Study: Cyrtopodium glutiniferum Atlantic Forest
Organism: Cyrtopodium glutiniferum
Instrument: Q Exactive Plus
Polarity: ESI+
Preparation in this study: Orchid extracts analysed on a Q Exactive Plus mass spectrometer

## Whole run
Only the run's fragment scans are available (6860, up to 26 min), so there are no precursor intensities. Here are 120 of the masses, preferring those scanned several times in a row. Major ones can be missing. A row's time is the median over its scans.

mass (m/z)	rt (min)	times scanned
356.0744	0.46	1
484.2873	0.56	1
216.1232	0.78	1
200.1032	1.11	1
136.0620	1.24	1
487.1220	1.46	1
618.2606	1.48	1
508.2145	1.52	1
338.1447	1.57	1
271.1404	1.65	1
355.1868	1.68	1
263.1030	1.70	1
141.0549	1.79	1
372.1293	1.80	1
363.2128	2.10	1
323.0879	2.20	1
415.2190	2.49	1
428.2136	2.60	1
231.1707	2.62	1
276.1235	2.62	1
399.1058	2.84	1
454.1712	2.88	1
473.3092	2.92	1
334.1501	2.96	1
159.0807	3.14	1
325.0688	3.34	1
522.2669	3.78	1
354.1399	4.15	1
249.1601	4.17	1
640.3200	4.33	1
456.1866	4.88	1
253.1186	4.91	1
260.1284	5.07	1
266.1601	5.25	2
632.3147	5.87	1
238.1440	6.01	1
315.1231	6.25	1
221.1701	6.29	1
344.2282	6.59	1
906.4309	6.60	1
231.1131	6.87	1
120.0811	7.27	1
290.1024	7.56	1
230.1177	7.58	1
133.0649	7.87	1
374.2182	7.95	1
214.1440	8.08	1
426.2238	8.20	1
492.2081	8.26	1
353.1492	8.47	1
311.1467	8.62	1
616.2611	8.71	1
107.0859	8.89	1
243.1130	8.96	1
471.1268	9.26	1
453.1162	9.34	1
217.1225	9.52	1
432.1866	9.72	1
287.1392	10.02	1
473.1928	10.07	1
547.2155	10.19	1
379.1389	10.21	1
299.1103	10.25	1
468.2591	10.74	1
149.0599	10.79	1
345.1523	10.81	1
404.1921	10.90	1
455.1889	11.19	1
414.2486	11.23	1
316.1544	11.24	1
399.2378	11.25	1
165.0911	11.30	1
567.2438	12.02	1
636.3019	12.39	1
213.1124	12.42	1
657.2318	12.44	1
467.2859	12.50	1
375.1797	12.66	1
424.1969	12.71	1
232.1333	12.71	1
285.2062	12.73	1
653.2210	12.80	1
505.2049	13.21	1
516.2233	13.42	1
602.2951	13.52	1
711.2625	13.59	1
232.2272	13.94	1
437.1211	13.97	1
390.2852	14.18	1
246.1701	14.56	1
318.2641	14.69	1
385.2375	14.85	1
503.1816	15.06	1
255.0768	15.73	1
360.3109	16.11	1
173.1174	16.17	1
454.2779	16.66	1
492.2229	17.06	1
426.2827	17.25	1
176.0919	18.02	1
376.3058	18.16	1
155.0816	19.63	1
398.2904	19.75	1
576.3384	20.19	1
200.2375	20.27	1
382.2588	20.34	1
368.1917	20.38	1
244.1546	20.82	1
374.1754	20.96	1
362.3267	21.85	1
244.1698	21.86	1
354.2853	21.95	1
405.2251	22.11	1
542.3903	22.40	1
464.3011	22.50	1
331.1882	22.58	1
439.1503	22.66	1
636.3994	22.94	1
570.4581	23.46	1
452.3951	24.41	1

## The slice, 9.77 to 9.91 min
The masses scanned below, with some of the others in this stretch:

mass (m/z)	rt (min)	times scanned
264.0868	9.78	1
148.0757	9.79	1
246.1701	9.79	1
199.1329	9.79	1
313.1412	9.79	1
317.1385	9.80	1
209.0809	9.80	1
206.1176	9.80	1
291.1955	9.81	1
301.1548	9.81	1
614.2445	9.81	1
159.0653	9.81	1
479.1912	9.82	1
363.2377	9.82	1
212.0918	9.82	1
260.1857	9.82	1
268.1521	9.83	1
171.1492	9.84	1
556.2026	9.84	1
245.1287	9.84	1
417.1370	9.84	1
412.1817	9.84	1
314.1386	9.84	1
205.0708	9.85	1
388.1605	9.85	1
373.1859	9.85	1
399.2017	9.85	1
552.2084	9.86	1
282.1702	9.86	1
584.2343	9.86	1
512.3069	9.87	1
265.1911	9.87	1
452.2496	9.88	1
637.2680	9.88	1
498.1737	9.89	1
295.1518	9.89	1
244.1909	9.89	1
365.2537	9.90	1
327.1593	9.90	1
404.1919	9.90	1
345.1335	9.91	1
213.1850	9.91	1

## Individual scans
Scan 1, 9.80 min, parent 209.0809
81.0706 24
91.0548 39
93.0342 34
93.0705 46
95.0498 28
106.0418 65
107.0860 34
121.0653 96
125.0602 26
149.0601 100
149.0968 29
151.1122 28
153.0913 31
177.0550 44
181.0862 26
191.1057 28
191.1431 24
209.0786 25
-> The ion is C11H13O4+. (p = 1.00).
Peak assignments: m/z 81.0706 C6H9+ (loss of C5H4O4); m/z 91.0548 C7H7+ (loss of C4H6O4); m/z 93.0342 C6H5O+ (loss of C5H8O3); m/z 93.0705 C7H9+ (loss of C4H4O4); m/z 95.0498 C6H7O+ (loss of C5H6O3); m/z 106.0418 C7H6O+•; m/z 107.0860 C8H11+ (loss of C3H2O4); m/z 121.0653 C8H9O+ (loss of C3H4O3); m/z 125.0602 C7H9O2+ (loss of C4H4O2); m/z 149.0601 C9H9O2+ (loss of C2H4O2); m/z 153.0913 C9H13O2+ (loss of C2O2); m/z 177.0550 C10H9O3+ (loss of CH4O); m/z 181.0862 C10H13O3+ (loss of CO)

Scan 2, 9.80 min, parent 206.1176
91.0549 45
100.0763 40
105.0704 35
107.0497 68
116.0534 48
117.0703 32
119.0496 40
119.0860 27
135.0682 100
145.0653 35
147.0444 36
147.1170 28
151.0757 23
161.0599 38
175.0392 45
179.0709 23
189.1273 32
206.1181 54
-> Likely formula C12H15NO2 ([M+H]+, ion C12H16NO2+). (p = 0.79).
Peak assignments: m/z 91.0549 C7H7+ (loss of C5H9NO2); m/z 100.0763 C5H10NO+ (loss of C7H6O); m/z 105.0704 C8H9+ (loss of C4H7NO2); m/z 107.0497 C7H7O+ (loss of C5H9NO); m/z 117.0703 C9H9+ (loss of C3H7NO2); m/z 119.0496 C8H7O+ (loss of C4H9NO); m/z 119.0860 C9H11+ (loss of C3H5NO2); m/z 135.0682 C8H9NO+•; m/z 145.0653 C10H9O+ (loss of C2H7NO); m/z 147.0444 C9H7O2+ (loss of C3H9N); m/z 147.1170 C11H15+ (loss of CHNO2); m/z 151.0757 C9H11O2+ (loss of C3H5N); m/z 161.0599 C10H9O2+ (loss of C2H7N); m/z 206.1181 C12H16NO2+ (precursor)

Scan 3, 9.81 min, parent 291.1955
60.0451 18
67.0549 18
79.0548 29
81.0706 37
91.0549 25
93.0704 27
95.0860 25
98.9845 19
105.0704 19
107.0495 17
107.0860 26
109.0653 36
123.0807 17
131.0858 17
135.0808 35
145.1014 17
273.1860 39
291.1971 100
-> Neutral losses: H2O to 273.1860. Small ions: 145.1014 C11H13+, 135.0808 C9H11O+, 131.0858 C10H11+, 123.0807 C8H11O+, 109.0653 C7H9O+, 107.0860 C8H11+, 107.0495 C7H7O+, 105.0704 C8H9+, 95.0860 C7H11+, 93.0704 C7H9+, 91.0549 C7H7+, 81.0706 C6H9+, 79.0548 C6H7+, 67.0549 C5H7+, 60.0451 C2H6NO+. Possible markers: 91.0549 (benzyl or tropylium).

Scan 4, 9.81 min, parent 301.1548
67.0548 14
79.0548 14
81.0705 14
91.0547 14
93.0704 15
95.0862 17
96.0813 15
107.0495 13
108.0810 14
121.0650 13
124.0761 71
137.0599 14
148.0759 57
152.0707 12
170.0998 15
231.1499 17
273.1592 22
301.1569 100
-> Likely formula C17H20N2O3 ([M+H]+, ion C17H21N2O3+). (p = 0.82).
Peak assignments: m/z 67.0548 C5H7+; m/z 79.0548 C6H7+; m/z 81.0705 C6H9+; m/z 91.0547 C7H7+; m/z 93.0704 C7H9+; m/z 95.0862 C7H11+; m/z 96.0813 C6H10N+; m/z 107.0495 C7H7O+ (loss of C10H14N2O2); m/z 108.0810 C7H10N+ (loss of C10H11NO3); m/z 121.0650 C8H9O+ (loss of C9H12N2O2); m/z 124.0761 C7H10NO+ (loss of C10H11NO2); m/z 137.0599 C8H9O2+ (loss of C9H12N2O); m/z 148.0759 C9H10NO+ (loss of C8H11NO2); m/z 152.0707 C8H10NO2+ (loss of C9H11NO); m/z 231.1499 C14H19N2O+ (loss of C3H2O2); m/z 301.1569 C17H21N2O3+ (precursor)

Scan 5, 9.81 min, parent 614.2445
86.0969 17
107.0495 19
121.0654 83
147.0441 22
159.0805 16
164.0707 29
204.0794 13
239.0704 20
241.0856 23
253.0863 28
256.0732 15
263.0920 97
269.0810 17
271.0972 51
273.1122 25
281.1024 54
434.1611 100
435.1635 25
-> The ion is C28H40NO14+. (p = 1.00).
Peak assignments: m/z 107.0495 C7H7O+; m/z 121.0654 C8H9O+; m/z 147.0441 C9H7O2+; m/z 159.0805 C11H11O+; m/z 164.0707 C9H10NO2+; m/z 204.0794 C12H12O3+•; m/z 239.0704 C15H11O3+; m/z 253.0863 C16H13O3+; m/z 256.0732 C15H12O4+•; m/z 263.0920 C14H15O5+; m/z 271.0972 C16H15O4+; m/z 281.1024 C14H17O6+; m/z 434.1611 C25H24NO6+

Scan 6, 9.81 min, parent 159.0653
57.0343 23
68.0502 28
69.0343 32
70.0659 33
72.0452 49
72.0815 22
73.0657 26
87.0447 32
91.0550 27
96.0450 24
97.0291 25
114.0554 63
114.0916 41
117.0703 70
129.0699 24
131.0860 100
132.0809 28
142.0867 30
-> Neutral losses: C3H2O3 to 73.0657. Small ions: 114.0554 C5H8NO2+, 97.0291 C5H5O2+, 96.0450 C5H6NO+, 91.0550 C7H7+, 87.0447 C4H7O2+, 68.0502 C4H6N+. Possible markers: 91.0550 (benzyl or tropylium).

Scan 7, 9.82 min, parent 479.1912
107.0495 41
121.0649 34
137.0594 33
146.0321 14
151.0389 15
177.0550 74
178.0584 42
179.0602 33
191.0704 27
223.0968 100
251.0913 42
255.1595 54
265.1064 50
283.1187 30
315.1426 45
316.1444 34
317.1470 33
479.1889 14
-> Small ions: 121.0649 C8H9O+, 107.0495 C7H7O+.

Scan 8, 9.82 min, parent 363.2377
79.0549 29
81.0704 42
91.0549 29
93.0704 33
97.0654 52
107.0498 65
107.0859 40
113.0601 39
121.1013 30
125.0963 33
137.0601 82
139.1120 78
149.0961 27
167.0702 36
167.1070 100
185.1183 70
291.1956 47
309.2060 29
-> Likely formula C18H34O7 ([M+H]+, ion C18H35O7+). (p = 0.79).
Peak assignments: m/z 79.0549 C6H7+; m/z 81.0704 C6H9+; m/z 91.0549 C7H7+; m/z 93.0704 C7H9+; m/z 97.0654 C6H9O+; m/z 107.0498 C7H7O+; m/z 107.0859 C8H11+; m/z 113.0601 C6H9O2+; m/z 121.1013 C9H13+; m/z 125.0963 C8H13O+; m/z 137.0601 C8H9O2+; m/z 139.1120 C9H15O+; m/z 149.0961 C10H13O+; m/z 167.0702 C9H11O3+; m/z 167.1070 C10H15O2+; m/z 185.1183 C10H17O3+ (loss of C8H18O4)

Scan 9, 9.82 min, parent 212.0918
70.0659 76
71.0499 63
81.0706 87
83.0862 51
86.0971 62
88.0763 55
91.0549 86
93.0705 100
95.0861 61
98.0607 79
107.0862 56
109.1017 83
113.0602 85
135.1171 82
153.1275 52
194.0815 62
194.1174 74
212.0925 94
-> The ion is C10H14NO4+. (p = 1.00).
Peak assignments: m/z 70.0659 C4H8N+ (loss of C6H6O4); m/z 71.0499 C4H7O+ (loss of C6H7NO3); m/z 81.0706 C6H9+ (loss of C4H5NO4); m/z 83.0862 C6H11+ (loss of C4H3NO4); m/z 88.0763 C4H10NO+ (loss of C6H4O3); m/z 91.0549 C7H7+ (loss of C3H7NO4); m/z 93.0705 C7H9+ (loss of C3H5NO4); m/z 95.0861 C7H11+ (loss of C3H3NO4); m/z 98.0607 C5H8NO+ (loss of C5H6O3); m/z 107.0862 C8H11+ (loss of C2H3NO4); m/z 109.1017 C8H13+ (loss of C2HNO4); m/z 113.0602 C6H9O2+ (loss of C4H5NO2); m/z 194.0815 C10H12NO3+ (loss of H2O); m/z 212.0925 C10H14NO4+ (precursor)

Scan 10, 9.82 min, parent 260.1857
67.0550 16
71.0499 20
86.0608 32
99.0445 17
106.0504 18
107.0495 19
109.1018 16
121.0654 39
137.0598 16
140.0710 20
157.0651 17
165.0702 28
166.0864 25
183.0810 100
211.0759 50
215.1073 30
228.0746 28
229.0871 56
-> Best ion formula, uncertain: C13H26NO4+. This scan alone may not settle the call.

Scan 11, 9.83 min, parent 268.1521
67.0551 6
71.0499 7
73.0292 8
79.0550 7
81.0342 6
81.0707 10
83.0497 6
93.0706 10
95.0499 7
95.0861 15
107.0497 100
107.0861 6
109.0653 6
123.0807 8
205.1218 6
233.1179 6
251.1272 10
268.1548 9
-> Likely formula C12H23NO4 ([M+Na]+, ion C12H23NNaO4+). Another ion of the same compound would help confirm this. (p = 0.74).
Peak assignments: m/z 67.0551 C5H7+; m/z 71.0499 C4H7O+ (loss of C8H16NNaO3); m/z 73.0292 C3H5O2+ (loss of C9H18NNaO2); m/z 79.0550 C6H7+; m/z 81.0342 C5H5O+; m/z 81.0707 C6H9+ (loss of C6H14NNaO4); m/z 83.0497 C5H7O+ (loss of C7H16NNaO3); m/z 93.0706 C7H9+; m/z 95.0499 C6H7O+; m/z 95.0861 C7H11+ (loss of C5H12NNaO4); m/z 107.0497 C7H7O+; m/z 107.0861 C8H11+; m/z 109.0653 C7H9O+; m/z 123.0807 C8H11O+; m/z 205.1218 C11H18NaO2+ (loss of CH5NO2); m/z 251.1272 C12H20NaO4+ (loss of NH3); m/z 268.1548 C12H23NNaO4+ (precursor)

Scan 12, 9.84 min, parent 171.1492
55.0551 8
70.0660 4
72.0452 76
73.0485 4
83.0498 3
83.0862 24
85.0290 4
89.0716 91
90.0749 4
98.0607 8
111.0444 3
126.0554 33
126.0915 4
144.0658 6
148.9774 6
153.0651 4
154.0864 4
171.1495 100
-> Likely formula C9H18N2O ([M+H]+, ion C9H19N2O+). (p = 0.94).
Peak assignments: m/z 55.0551 C4H7+ (loss of C5H12N2O); m/z 70.0660 C4H8N+ (loss of C5H11NO); m/z 72.0452 C3H6NO+ (loss of C6H13N); m/z 83.0862 C6H11+ (loss of C3H8N2O); m/z 89.0716 C3H9N2O+ (loss of C6H10); m/z 98.0607 C5H8NO+ (loss of C4H11N); m/z 126.0915 C7H12NO+ (loss of C2H7N); m/z 171.1495 C9H19N2O+ (precursor)
Chance of each structure for C9H18N2O [M+H]+: 3-Cyclohexyl-1,1-dimethylurea, CN(C)C(=O)NC1CCCCC1, p=20%; none of these, p=80%

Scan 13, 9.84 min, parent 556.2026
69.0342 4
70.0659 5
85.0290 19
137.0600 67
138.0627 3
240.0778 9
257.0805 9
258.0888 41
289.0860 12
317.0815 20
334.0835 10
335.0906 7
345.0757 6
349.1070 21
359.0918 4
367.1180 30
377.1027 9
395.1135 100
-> Likely formula C25H30O13 ([M+NH4]+, ion C25H34NO13+). (p = 0.94).
Peak assignments: m/z 85.0290 C4H5O2+; m/z 137.0600 C8H9O2+; m/z 258.0888 C15H14O4+•; m/z 377.1027 C22H17O6+; m/z 395.1135 C22H19O7+

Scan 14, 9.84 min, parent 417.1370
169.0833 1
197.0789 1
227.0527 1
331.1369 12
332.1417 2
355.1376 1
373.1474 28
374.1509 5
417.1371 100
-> Likely formula C16H26O11 ([M+Na]+, ion C16H26NaO11+). (p = 0.98).
Peak assignments: m/z 169.0833 C7H14NaO3+; m/z 331.1369 C13H24NaO8+ (loss of C3H2O3); m/z 355.1376 C15H24NaO8+ (loss of CH2O3); m/z 373.1474 C15H26NaO9+ (loss of CO2); m/z 417.1371 C16H26NaO11+ (precursor)

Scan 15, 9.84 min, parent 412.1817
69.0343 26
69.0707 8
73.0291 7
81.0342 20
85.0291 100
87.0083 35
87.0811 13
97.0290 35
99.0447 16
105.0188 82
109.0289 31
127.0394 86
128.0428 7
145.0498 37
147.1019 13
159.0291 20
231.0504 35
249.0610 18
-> Elutes with scan 14, and together they fit one molecule, C16H26O11, as [M+Na]+ there and [M+NH4]+ here. That would make the ion C16H30NO11+.
Peak assignments: m/z 69.0343 C4H5O+; m/z 69.0707 C5H9+; m/z 73.0291 C3H5O2+; m/z 81.0342 C5H5O+; m/z 85.0291 C4H5O2+; m/z 87.0083 C3H3O3+; m/z 87.0811 C5H11O+; m/z 97.0290 C5H5O2+; m/z 99.0447 C5H7O2+; m/z 105.0188 C3H5O4+; m/z 109.0289 C6H5O2+; m/z 127.0394 C6H7O3+; m/z 145.0498 C6H9O4+; m/z 147.1019 C7H15O3+; m/z 159.0291 C6H7O5+; m/z 249.0610 C9H13O8+ (loss of C7H17NO3)

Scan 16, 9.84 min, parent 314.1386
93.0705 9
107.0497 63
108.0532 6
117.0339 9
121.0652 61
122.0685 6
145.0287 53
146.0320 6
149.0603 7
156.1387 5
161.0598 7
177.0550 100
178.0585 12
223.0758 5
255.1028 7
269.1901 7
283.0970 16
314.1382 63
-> Formula C18H19NO4, ion [M+H]+. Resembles feruloyltyramine (COc1cc(C=CC(=O)NCCc2ccc(O)cc2)ccc1O) but not peak for peak; possibly an isomer.
Peak assignments: m/z 93.0705 C7H9+; m/z 117.0339 C8H5O+ (loss of C10H15NO3); m/z 121.0652 C8H9O+ (loss of C10H11NO3); m/z 145.0287 C9H5O2+ (loss of C9H15NO2); m/z 149.0603 C9H9O2+ (loss of C9H11NO2); m/z 177.0550 C10H9O3+ (loss of C8H11NO); m/z 314.1382 C18H20NO4+ (precursor)

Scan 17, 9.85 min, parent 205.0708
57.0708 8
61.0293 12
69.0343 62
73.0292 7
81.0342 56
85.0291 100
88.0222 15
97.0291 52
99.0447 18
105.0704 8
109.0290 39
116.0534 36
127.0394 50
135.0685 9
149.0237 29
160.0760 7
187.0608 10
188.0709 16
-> The ion is C8H13O6+. (p = 0.99).
Peak assignments: m/z 57.0708 C4H9+ (loss of C4H4O6); m/z 61.0293 C2H5O2+ (loss of C6H8O4); m/z 69.0343 C4H5O+ (loss of C4H8O5); m/z 73.0292 C3H5O2+ (loss of C5H8O4); m/z 81.0342 C5H5O+ (loss of C3H8O5); m/z 85.0291 C4H5O2+ (loss of C4H8O4); m/z 97.0291 C5H5O2+ (loss of C3H8O4); m/z 99.0447 C5H7O2+ (loss of C3H6O4); m/z 109.0290 C6H5O2+; m/z 127.0394 C6H7O3+ (loss of C2H6O3); m/z 187.0608 C8H11O5+ (loss of H2O)

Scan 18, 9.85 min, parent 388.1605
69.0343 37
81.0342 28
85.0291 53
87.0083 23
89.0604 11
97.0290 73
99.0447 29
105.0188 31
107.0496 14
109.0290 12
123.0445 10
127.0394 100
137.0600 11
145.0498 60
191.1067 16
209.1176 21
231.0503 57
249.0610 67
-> The ion is C17H26NO9+. (p = 1.00).
Peak assignments: m/z 69.0343 C4H5O+; m/z 81.0342 C5H5O+; m/z 85.0291 C4H5O2+; m/z 87.0083 C3H3O3+; m/z 89.0604 C4H9O2+; m/z 97.0290 C5H5O2+; m/z 99.0447 C5H7O2+; m/z 105.0188 C3H5O4+; m/z 107.0496 C7H7O+; m/z 109.0290 C6H5O2+; m/z 123.0445 C7H7O2+; m/z 127.0394 C6H7O3+; m/z 137.0600 C8H9O2+; m/z 145.0498 C6H9O4+; m/z 191.1067 C12H15O2+ (loss of C5H11NO7); m/z 209.1176 C12H17O3+ (loss of C5H9NO6); m/z 231.0503 C9H11O7+ (loss of C8H15NO2); m/z 249.0610 C9H13O8+ (loss of C8H13NO)

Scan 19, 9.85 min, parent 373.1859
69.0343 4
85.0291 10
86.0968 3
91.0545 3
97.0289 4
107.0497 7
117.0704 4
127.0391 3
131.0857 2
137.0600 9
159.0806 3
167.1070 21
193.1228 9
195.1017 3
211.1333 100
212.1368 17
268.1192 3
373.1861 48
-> Likely formula C18H28O8 ([M+H]+, ion C18H29O8+). (p = 0.91).
Peak assignments: m/z 85.0291 C4H5O2+; m/z 107.0497 C7H7O+; m/z 137.0600 C8H9O2+; m/z 167.1070 C10H15O2+; m/z 193.1228 C12H17O2+ (loss of C6H12O6); m/z 211.1333 C12H19O3+ (loss of C6H10O5); m/z 373.1861 C18H29O8+ (precursor)

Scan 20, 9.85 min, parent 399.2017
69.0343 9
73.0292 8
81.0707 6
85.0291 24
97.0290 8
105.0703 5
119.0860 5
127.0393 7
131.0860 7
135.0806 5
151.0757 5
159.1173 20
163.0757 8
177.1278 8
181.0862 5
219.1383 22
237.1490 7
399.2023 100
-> Likely formula C20H30O8 ([M+H]+, ion C20H31O8+). (p = 0.82).
Peak assignments: m/z 69.0343 C4H5O+; m/z 73.0292 C3H5O2+; m/z 81.0707 C6H9+; m/z 85.0291 C4H5O2+; m/z 97.0290 C5H5O2+; m/z 105.0703 C8H9+; m/z 119.0860 C9H11+; m/z 127.0393 C6H7O3+; m/z 131.0860 C10H11+; m/z 135.0806 C9H11O+; m/z 151.0757 C9H11O2+; m/z 159.1173 C12H15+; m/z 163.0757 C10H11O2+; m/z 177.1278 C12H17O+; m/z 181.0862 C10H13O3+; m/z 219.1383 C14H19O2+ (loss of C6H12O6); m/z 237.1490 C14H21O3+ (loss of C6H10O5); m/z 399.2023 C20H31O8+ (precursor)

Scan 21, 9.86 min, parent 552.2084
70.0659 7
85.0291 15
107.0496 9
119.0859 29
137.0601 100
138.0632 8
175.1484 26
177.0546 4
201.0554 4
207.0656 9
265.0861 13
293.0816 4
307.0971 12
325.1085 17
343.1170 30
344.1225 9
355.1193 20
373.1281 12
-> Likely formula C26H30O12 ([M+NH4]+, ion C26H34NO12+). (p = 0.97).
Peak assignments: m/z 85.0291 C4H5O2+; m/z 107.0496 C7H7O+; m/z 119.0859 C9H11+; m/z 137.0601 C8H9O2+; m/z 175.1484 C13H19+; m/z 177.0546 C10H9O3+; m/z 201.0554 C12H9O3+; m/z 207.0656 C11H11O4+; m/z 265.0861 C17H13O3+; m/z 293.0816 C18H13O4+; m/z 325.1085 C19H17O5+; m/z 355.1193 C20H19O6+ (loss of C6H15NO6)

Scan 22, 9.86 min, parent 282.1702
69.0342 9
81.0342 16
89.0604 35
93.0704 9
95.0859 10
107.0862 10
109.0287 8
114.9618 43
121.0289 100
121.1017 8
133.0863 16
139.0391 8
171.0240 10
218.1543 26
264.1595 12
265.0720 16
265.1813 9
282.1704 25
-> Likely formula C15H23NO4 ([M+H]+, ion C15H24NO4+). (p = 0.74).
Peak assignments: m/z 69.0342 C4H5O+; m/z 81.0342 C5H5O+; m/z 93.0704 C7H9+ (loss of C8H15NO4); m/z 95.0859 C7H11+ (loss of C8H13NO4); m/z 107.0862 C8H11+ (loss of C7H13NO4); m/z 109.0287 C6H5O2+ (loss of C9H19NO2); m/z 121.0289 C7H5O2+ (loss of C8H19NO2); m/z 121.1017 C9H13+ (loss of C6H11NO4); m/z 139.0391 C7H7O3+ (loss of C8H17NO); m/z 218.1543 C14H20NO+ (loss of CH2O2 + H2O); m/z 282.1704 C15H24NO4+ (precursor)
Chance of each structure for C15H23NO4 [M+H]+: Cycloheximide, CC1CC(C)C(=O)C(C(O)CC2CC(=O)NC(=O)C2)C1, p=6%; Myxofacycline C, CC(C)CCCCC(=O)c1cc(CCCC(=O)O)no1, p=4%; none of these, p=90%

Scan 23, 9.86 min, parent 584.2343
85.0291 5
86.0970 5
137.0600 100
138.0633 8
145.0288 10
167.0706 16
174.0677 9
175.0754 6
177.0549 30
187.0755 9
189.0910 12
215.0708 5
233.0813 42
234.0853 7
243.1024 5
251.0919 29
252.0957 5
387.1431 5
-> [M+NH4]+ of C27H34O13; a weak lead is COc1cc(CC2C(=O)OCC2C(O)c2cc(OC)c(OC3OC(CO)C(O)C(O)C3O)c(OC)c2)ccc1O or something close to it. (p = 0.51).
Peak assignments: m/z 85.0291 C4H5O2+; m/z 137.0600 C8H9O2+; m/z 145.0288 C9H5O2+; m/z 167.0706 C9H11O3+; m/z 175.0754 C11H11O2+; m/z 177.0549 C10H9O3+; m/z 187.0755 C12H11O2+; m/z 189.0910 C12H13O2+; m/z 215.0708 C13H11O3+; m/z 233.0813 C13H13O4+; m/z 243.1024 C15H15O3+; m/z 251.0919 C13H15O5+

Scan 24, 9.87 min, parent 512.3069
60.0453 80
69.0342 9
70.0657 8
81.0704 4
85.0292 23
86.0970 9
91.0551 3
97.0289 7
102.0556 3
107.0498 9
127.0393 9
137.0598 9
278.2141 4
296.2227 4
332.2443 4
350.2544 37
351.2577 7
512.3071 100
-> Best ion formula, uncertain: C23H46NO11+. (p = 0.51).
Peak assignments: m/z 60.0453 C2H6NO+; m/z 69.0342 C4H5O+; m/z 70.0657 C4H8N+; m/z 81.0704 C6H9+; m/z 85.0292 C4H5O2+; m/z 86.0970 C5H12N+; m/z 91.0551 C7H7+; m/z 97.0289 C5H5O2+; m/z 102.0556 C4H8NO2+; m/z 107.0498 C7H7O+; m/z 127.0393 C6H7O3+; m/z 137.0598 C8H9O2+; m/z 332.2443 C17H34NO5+ (loss of C6H12O6); m/z 350.2544 C17H36NO6+ (loss of C6H10O5); m/z 512.3071 C23H46NO11+ (precursor)

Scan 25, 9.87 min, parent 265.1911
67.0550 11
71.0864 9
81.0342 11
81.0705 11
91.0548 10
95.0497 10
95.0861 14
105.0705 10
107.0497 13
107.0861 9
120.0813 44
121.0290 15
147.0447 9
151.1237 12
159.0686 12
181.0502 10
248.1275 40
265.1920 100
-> Small ions: 151.1237 C9H15N2+, 120.0813 C8H10N+, 107.0861 C8H11+, 107.0497 C7H7O+, 105.0705 C8H9+, 95.0861 C7H11+, 95.0497 C6H7O+, 91.0548 C7H7+, 81.0705 C6H9+, 81.0342 C5H5O+, 67.0550 C5H7+. Possible markers: 120.0813 (phenylalanine immonium), 91.0548 (benzyl or tropylium).

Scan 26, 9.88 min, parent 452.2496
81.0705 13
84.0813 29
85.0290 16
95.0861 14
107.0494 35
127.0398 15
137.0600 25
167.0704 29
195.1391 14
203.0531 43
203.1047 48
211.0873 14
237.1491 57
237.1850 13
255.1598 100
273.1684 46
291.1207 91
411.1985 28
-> The ion is C20H38NO10+. (p = 0.93).
Peak assignments: m/z 81.0705 C6H9+; m/z 85.0290 C4H5O2+; m/z 95.0861 C7H11+; m/z 107.0494 C7H7O+; m/z 127.0398 C6H7O3+; m/z 137.0600 C8H9O2+; m/z 167.0704 C9H11O3+; m/z 195.1391 C12H19O2+; m/z 237.1491 C14H21O3+; m/z 237.1850 C15H25O2+; m/z 255.1598 C14H23O4+ (loss of C6H15NO6)

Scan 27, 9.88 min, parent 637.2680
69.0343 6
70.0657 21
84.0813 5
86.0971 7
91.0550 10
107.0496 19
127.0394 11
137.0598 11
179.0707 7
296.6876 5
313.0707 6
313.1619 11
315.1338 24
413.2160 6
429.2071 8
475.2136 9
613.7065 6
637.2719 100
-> Neutral losses: C12H20O10 to 313.1619. Small ions: 127.0394 C6H7O3+, 107.0496 C7H7O+, 91.0550 C7H7+, 86.0971 C5H12N+, 84.0813 C5H10N+, 70.0657 C4H8N+. Possible markers: 91.0550 (benzyl or tropylium), 86.0971 (leucine or isoleucine immonium), 84.0813 (lysine or pipecolate immonium).

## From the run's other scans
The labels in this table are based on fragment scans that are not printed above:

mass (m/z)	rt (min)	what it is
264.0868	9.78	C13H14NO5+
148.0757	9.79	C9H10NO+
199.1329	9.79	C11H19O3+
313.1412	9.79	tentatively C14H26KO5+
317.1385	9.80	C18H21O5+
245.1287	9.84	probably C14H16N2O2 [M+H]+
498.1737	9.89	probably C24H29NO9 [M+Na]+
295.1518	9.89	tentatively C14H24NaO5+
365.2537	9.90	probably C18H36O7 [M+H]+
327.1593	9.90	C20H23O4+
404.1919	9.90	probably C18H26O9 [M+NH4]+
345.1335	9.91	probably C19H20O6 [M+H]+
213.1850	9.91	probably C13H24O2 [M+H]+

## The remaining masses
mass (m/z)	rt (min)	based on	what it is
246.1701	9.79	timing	probably [M+H]+ of the molecule that gives 268.1521 (C12H23NO4)
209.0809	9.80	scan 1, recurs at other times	C11H13O4+ (perhaps background, or a peak's tail)
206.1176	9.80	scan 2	probably C12H15NO2 [M+H]+
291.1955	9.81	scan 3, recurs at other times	unknown (perhaps background, or a peak's tail)
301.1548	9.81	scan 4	probably C17H20N2O3 [M+H]+
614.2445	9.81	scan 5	C28H40NO14+
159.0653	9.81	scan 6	unknown
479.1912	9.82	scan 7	unknown
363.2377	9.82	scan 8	probably C18H34O7 [M+H]+
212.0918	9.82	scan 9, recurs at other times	C10H14NO4+ (perhaps background, or a peak's tail)
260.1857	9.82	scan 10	tentatively C13H26NO4+
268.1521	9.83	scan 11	probably C12H23NO4 [M+Na]+
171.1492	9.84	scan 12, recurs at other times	probably C9H18N2O [M+H]+ (perhaps background, or a peak's tail)
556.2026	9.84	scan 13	probably C25H30O13 [M+NH4]+
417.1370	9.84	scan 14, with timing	probably [M+Na]+ of the molecule that gives 412.1817 (C16H26O11)
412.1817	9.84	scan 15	probably C16H26O11 [M+NH4]+
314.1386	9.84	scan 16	tentatively feruloyltyramine or an isomer, C18H19NO4 [M+H]+
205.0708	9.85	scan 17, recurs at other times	C8H13O6+ (perhaps background, or a peak's tail)
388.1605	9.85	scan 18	C17H26NO9+
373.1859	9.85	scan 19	probably C18H28O8 [M+H]+
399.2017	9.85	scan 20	probably C20H30O8 [M+H]+
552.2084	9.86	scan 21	probably C26H30O12 [M+NH4]+
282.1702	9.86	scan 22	probably C15H23NO4 [M+H]+
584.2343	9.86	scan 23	tentatively COc1cc(CC2C(=O)OCC2C(O)c2cc(OC)c(OC3OC(CO)C(O)C(O)C3O)c(OC)c2)ccc1O or an isomer, C27H34O13 [M+NH4]+
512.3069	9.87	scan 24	tentatively C23H46NO11+
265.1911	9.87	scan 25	unknown
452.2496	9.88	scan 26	C20H38NO10+
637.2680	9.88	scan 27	unknown
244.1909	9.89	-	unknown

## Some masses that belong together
- At 9.83 min, 2 masses probably come from one molecule, C12H23NO4: 268.1521 [M+Na]+ and 246.1701 [M+H]+.
- At 9.84 min, 2 masses probably come from one molecule, C16H26O11: 412.1817 [M+NH4]+ and 417.1370 [M+Na]+.